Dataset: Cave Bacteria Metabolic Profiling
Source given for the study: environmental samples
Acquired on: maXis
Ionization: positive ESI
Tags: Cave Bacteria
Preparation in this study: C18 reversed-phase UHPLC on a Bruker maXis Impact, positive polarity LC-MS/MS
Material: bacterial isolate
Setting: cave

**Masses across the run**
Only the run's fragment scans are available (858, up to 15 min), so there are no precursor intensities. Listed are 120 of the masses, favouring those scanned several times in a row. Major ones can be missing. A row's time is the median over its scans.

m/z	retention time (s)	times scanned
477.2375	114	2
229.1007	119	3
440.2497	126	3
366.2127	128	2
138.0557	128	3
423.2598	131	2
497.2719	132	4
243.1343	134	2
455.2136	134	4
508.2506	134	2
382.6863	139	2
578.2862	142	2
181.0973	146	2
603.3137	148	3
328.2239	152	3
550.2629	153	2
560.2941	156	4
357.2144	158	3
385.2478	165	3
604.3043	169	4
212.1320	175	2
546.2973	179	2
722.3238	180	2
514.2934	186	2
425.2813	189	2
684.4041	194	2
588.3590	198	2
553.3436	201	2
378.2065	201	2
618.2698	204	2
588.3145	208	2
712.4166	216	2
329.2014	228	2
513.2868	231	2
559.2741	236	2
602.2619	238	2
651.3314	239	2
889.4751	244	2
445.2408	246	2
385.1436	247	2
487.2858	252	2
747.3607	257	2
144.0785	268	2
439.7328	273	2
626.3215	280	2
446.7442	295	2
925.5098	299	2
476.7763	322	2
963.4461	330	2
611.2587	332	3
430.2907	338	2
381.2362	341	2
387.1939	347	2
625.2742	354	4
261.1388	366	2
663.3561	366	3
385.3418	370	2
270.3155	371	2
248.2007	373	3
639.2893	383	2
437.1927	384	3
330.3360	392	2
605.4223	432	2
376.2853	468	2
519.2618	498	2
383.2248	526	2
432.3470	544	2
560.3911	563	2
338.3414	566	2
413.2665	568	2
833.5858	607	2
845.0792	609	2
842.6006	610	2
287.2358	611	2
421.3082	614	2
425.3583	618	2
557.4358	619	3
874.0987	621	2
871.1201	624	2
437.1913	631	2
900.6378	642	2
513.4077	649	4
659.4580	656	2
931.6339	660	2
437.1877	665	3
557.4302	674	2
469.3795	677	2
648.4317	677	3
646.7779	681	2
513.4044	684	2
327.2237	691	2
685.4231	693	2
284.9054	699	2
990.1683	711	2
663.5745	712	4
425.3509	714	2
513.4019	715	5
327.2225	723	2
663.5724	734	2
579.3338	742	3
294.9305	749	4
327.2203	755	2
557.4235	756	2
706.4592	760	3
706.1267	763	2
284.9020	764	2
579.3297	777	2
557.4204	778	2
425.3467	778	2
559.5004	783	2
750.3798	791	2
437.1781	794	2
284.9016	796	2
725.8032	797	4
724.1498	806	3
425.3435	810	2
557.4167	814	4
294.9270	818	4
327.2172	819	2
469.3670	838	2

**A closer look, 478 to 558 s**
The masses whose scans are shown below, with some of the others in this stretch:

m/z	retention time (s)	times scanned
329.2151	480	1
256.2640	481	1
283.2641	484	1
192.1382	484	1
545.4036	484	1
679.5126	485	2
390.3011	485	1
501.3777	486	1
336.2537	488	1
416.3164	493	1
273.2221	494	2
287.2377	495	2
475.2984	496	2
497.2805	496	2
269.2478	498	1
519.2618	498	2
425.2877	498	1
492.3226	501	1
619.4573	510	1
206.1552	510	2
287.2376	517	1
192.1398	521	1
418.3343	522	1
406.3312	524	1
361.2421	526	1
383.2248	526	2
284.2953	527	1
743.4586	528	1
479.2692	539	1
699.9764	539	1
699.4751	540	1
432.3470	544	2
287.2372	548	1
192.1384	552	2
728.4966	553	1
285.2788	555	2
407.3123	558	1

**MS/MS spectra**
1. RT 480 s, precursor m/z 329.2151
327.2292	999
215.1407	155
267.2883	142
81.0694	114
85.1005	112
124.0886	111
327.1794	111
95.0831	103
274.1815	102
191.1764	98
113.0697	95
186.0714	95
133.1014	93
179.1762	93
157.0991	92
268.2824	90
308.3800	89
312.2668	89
Ion formula probably C18H33O3S+. This ion alone may not settle the call. Some main peaks are unassigned, so the spectrum may be mixed.

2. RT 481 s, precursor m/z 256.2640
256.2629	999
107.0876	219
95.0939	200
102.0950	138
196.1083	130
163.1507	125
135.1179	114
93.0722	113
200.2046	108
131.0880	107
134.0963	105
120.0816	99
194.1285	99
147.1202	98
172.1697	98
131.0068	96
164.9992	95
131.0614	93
Ion formula probably C16H34NO+. A better scan would help confirm this.

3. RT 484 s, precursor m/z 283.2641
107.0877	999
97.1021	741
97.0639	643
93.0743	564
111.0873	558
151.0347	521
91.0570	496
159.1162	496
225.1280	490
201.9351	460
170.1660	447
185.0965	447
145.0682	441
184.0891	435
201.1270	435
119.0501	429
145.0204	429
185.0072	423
Ion formula probably C18H35O2+. Some main peaks are unassigned, so the spectrum may be mixed.

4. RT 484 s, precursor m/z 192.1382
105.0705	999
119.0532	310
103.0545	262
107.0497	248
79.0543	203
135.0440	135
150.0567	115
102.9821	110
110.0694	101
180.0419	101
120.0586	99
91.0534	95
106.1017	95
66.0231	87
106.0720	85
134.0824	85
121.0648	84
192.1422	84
Composition C12H18NO+; not identified further.
Assigned peaks:
- 79.0543 C6H7+
- 91.0534 C7H7+
- 103.0545 C8H7+ loss of C4H11NO
- 105.0705 C8H9+ loss of C4H9NO
- 107.0497 C7H7O+ loss of C5H11N
- 121.0648 C8H9O+ loss of C4H9N

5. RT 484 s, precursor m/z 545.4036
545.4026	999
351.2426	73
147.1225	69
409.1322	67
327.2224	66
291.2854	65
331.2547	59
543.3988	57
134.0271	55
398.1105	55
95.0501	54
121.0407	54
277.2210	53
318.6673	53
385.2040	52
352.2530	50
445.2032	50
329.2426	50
Ion formula probably C28H58NaO8+. This ion alone may not settle the call.

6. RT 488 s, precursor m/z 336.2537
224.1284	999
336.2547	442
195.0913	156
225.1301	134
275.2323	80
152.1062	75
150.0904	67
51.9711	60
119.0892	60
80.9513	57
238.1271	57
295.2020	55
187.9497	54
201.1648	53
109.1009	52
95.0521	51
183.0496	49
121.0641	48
Composition C20H34NO3+; not identified further.
Assigned peaks:
- 109.1009 C8H13+
- 121.0641 C8H9O+
- 150.0904 C9H12NO+
- 152.1062 C9H14NO+
- 201.1648 C15H21+
- 224.1284 C12H18NO3+
- 336.2547 C20H34NO3+ precursor

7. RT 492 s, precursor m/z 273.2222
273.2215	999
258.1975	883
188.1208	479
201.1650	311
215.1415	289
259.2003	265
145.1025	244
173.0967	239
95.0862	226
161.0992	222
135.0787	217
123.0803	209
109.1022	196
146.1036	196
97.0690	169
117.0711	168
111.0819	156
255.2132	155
Ion formula probably C19H29O+.
Assigned peaks:
- 95.0862 C7H11+
- 109.1022 C8H13+
- 111.0819 C7H11O+
- 117.0711 C9H9+
- 123.0803 C8H11O+
- 135.0787 C9H11O+
- 145.1025 C11H13+
- 173.0967 C12H13O+
- 201.1650 C15H21+ loss of C4H8O
- 215.1415 C15H19O+ loss of C4H10
- 255.2132 C19H27+ loss of H2O
- 273.2215 C19H29O+ precursor

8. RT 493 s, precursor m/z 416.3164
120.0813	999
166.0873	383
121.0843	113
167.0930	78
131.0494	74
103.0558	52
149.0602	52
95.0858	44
Probably FA 17:1 amide of phenylalanine, C26H41NO3, as [M+H]+.
Assigned peaks:
- 95.0858 C7H11+
- 103.0558 C8H7+
- 120.0813 C8H10N+
- 131.0494 C9H7O+
- 149.0602 C9H9O2+
- 166.0873 C9H12NO2+

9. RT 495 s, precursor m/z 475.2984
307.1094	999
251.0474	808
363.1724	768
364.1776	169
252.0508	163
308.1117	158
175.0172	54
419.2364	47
Likely formula C28H43O4P ([M+H]+, ion C28H44O4P+). Likely class: Organic phosphoric acids and derivatives.
Assigned peaks:
- 307.1094 C16H20O4P+
- 363.1724 C20H28O4P+
- 419.2364 C24H36O4P+ loss of C4H8

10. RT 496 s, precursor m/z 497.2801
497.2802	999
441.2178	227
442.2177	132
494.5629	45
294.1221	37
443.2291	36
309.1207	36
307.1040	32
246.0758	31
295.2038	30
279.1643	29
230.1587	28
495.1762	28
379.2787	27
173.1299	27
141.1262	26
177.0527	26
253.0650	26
Elutes with scan 9, and the two masses fit one molecule, C28H43O4P, as [M+H]+ there and [M+Na]+ here. So this ion is probably C28H43NaO4P+.

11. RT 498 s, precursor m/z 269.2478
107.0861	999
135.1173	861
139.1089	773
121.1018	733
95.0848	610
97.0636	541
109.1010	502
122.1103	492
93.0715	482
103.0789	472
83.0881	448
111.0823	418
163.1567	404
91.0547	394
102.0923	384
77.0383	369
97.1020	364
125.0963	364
Ion formula probably C17H33O2+.

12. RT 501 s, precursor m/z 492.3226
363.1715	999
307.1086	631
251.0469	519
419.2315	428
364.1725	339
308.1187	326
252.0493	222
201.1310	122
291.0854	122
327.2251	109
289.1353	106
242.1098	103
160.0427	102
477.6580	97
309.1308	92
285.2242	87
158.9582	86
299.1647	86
Comes out with scan 9, and together they fit one molecule, C28H43O4P, as [M+H]+ there and [M+NH4]+ here. Without that clue: Ion formula probably C30H42N3O3+.
Assigned peaks:
- 285.2242 C20H29O+
- 289.1353 C19H17N2O+
- 299.1647 C19H23O3+
- 307.1086 C18H15N2O3+
- 363.1715 C22H23N2O3+
- 419.2315 C26H31N2O3+ loss of C4H11N

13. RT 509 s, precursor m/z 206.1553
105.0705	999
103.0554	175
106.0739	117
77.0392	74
Composition C13H20NO+; not identified further.
Assigned peaks:
- 77.0392 C6H5+
- 103.0554 C8H7+
- 105.0705 C8H9+

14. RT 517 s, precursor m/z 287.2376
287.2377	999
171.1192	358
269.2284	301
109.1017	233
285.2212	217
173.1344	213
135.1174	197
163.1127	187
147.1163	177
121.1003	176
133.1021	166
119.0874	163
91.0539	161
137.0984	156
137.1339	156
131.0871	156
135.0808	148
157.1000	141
Composition C20H31O+; not identified further.
Assigned peaks:
- 91.0539 C7H7+
- 109.1017 C8H13+
- 119.0874 C9H11+
- 121.1003 C9H13+
- 131.0871 C10H11+
- 133.1021 C10H13+
- 135.0808 C9H11O+
- 135.1174 C10H15+
- 137.1339 C10H17+
- 147.1163 C11H15+
- 157.1000 C12H13+
- 163.1127 C11H15O+
- 173.1344 C13H17+
- 269.2284 C20H29+ loss of H2O
- 287.2377 C20H31O+ precursor

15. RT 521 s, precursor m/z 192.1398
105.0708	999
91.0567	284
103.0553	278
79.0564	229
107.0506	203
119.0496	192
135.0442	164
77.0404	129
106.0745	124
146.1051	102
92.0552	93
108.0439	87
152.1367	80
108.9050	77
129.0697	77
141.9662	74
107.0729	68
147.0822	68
Composition C12H18NO+; not identified further. A better scan would help confirm this.
Assigned peaks:
- 77.0404 C6H5+
- 103.0553 C8H7+ loss of C4H11NO
- 105.0708 C8H9+ loss of C4H9NO
- 107.0506 C7H7O+ loss of C5H11N
- 108.0439 C6H6NO+ loss of C6H12
- 119.0496 C8H7O+ loss of C4H11N
- 129.0697 C10H9+
- 147.0822 C10H11O+ loss of C2H7N

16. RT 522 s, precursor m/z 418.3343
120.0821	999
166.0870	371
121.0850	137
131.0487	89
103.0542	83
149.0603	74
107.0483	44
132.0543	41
Likely formula C26H43NO3 ([M+H]+, ion C26H44NO3+). Likely class: Carboxylic acids and derivatives. A better scan would help confirm this.
Possible structures for C26H43NO3 [M+H]+ (probability):
- Phe-C17:0, CCCCCCCCCCCCCCCCC(=O)NC(Cc1ccccc1)C(=O)O (in silico), p=7%
- something else, p=93%
Assigned peaks:
- 103.0542 C8H7+
- 107.0483 C7H7O+
- 120.0821 C8H10N+
- 131.0487 C9H7O+
- 149.0603 C9H9O2+
- 166.0870 C9H12NO2+

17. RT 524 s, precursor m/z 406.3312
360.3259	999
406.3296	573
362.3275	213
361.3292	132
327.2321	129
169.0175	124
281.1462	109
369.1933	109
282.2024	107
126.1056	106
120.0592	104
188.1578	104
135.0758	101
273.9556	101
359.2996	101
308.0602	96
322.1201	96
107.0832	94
Ion formula probably C25H44NO3+.

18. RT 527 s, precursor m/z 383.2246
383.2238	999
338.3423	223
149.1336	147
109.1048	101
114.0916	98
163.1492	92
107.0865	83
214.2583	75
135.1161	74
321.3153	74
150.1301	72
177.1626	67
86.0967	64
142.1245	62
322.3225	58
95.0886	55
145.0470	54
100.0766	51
Fragments with one fitting formula: 163.1492 C12H19+, 149.1336 C11H17+, 142.1245 C8H16NO+, 107.0865 C8H11+, 86.0967 C5H12N+.

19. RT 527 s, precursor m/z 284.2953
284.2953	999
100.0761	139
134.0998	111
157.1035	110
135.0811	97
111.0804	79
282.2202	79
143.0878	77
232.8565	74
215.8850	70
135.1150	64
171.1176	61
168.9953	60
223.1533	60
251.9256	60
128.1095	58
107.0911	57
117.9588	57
Ion formula probably C18H38NO+.

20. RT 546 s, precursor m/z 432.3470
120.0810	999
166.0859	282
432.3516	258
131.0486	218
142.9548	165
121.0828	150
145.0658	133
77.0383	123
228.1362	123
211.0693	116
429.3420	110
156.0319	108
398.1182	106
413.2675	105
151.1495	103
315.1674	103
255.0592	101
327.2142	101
Composition C27H46NO3+; not identified further.
Assigned peaks:
- 77.0383 C6H5+
- 120.0810 C8H10N+
- 131.0486 C9H7O+
- 145.0658 C10H9O+
- 151.1495 C11H19+
- 166.0859 C9H12NO2+
- 228.1362 C15H18NO+
- 432.3516 C27H46NO3+ precursor

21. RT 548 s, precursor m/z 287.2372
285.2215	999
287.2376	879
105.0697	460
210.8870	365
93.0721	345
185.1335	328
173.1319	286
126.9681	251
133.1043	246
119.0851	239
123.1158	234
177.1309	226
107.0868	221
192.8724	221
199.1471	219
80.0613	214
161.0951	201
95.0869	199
Ion formula probably C20H31O+.

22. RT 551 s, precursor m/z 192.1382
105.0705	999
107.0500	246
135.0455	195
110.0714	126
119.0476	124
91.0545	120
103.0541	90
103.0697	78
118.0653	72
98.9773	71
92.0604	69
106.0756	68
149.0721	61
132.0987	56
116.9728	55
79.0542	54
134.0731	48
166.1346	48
Composition C12H18NO+; not identified further.
Assigned peaks:
- 79.0542 C6H7+
- 91.0545 C7H7+
- 103.0541 C8H7+ loss of C4H11NO
- 105.0705 C8H9+ loss of C4H9NO
- 107.0500 C7H7O+ loss of C5H11N
- 118.0653 C8H8N+ loss of C4H10O
- 119.0476 C8H7O+ loss of C4H11N

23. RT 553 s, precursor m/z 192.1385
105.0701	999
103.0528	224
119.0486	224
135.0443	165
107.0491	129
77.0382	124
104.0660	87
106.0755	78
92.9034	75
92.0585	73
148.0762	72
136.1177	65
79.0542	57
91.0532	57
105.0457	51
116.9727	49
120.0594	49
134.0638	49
Composition C12H18NO+; not identified further.
Assigned peaks:
- 77.0382 C6H5+
- 79.0542 C6H7+
- 91.0532 C7H7+
- 103.0528 C8H7+ loss of C4H11NO
- 105.0701 C8H9+ loss of C4H9NO
- 107.0491 C7H7O+ loss of C5H11N
- 119.0486 C8H7O+ loss of C4H11N
- 148.0762 C9H10NO+ loss of C3H8

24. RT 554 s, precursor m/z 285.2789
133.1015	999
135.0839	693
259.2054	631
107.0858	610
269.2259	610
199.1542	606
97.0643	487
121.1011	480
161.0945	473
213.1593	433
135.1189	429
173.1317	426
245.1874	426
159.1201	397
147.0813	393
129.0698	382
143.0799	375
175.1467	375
Ion formula probably C18H37O2+. A better scan would help confirm this. Some main peaks are unassigned, so the spectrum may be mixed.

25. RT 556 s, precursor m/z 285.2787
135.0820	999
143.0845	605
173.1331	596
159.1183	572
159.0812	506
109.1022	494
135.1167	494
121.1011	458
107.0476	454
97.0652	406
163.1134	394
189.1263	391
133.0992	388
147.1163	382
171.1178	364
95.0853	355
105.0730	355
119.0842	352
Ion formula probably C18H37O2+. Some main peaks are unassigned, so the spectrum may be mixed.

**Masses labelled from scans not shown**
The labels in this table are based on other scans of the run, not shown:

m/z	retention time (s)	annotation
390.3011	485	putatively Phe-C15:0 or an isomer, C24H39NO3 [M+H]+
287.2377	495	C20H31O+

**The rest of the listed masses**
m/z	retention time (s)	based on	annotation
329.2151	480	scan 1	tentatively C18H33O3S+ (the spectrum may be mixed)
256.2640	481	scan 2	tentatively C16H34NO+
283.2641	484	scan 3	tentatively C18H35O2+ (the spectrum may be mixed)
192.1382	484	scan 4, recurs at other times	C12H18NO+ (perhaps background, or a peak's tail)
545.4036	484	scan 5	tentatively C28H58NaO8+
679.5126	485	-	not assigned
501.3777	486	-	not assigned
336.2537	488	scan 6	C20H34NO3+
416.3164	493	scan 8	likely FA 17:1 amide of phenylalanine, C26H41NO3 [M+H]+
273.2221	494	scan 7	tentatively C19H29O+
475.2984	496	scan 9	probably C28H43O4P [M+H]+
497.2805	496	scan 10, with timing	probably [M+Na]+ of the molecule that gives 475.2984 (C28H43O4P)
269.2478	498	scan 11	tentatively C17H33O2+
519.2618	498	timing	probably [M+2Na-H]+ of the molecule that gives 475.2984 (C28H43O4P)
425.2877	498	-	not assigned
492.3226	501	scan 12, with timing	tentatively C30H42N3O3+, though it may just be [M+NH4]+ of the molecule that gives 475.2984 (C28H43O4P)
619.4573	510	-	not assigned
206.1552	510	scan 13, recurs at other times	C13H20NO+ (perhaps background, or a peak's tail)
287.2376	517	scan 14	C20H31O+
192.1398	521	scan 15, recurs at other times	probably C12H18NO+ (perhaps background, or a peak's tail)
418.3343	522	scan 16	probably C26H43NO3 [M+H]+
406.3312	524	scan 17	tentatively C25H44NO3+
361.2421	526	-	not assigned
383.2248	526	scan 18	not assigned
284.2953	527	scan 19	tentatively C18H38NO+
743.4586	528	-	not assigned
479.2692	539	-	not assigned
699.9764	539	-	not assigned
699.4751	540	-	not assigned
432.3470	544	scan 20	C27H46NO3+
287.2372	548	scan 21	tentatively C20H31O+
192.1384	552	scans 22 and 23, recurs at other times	C12H18NO+ (perhaps background, or a peak's tail)
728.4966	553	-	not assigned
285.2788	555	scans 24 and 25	tentatively C18H37O2+ (the spectrum may be mixed)
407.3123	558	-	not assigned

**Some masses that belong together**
- At 496 s, 3 masses probably come from one molecule, C28H43O4P: 475.2984 [M+H]+, 497.2805 [M+Na]+ and 519.2618 [M+2Na-H]+.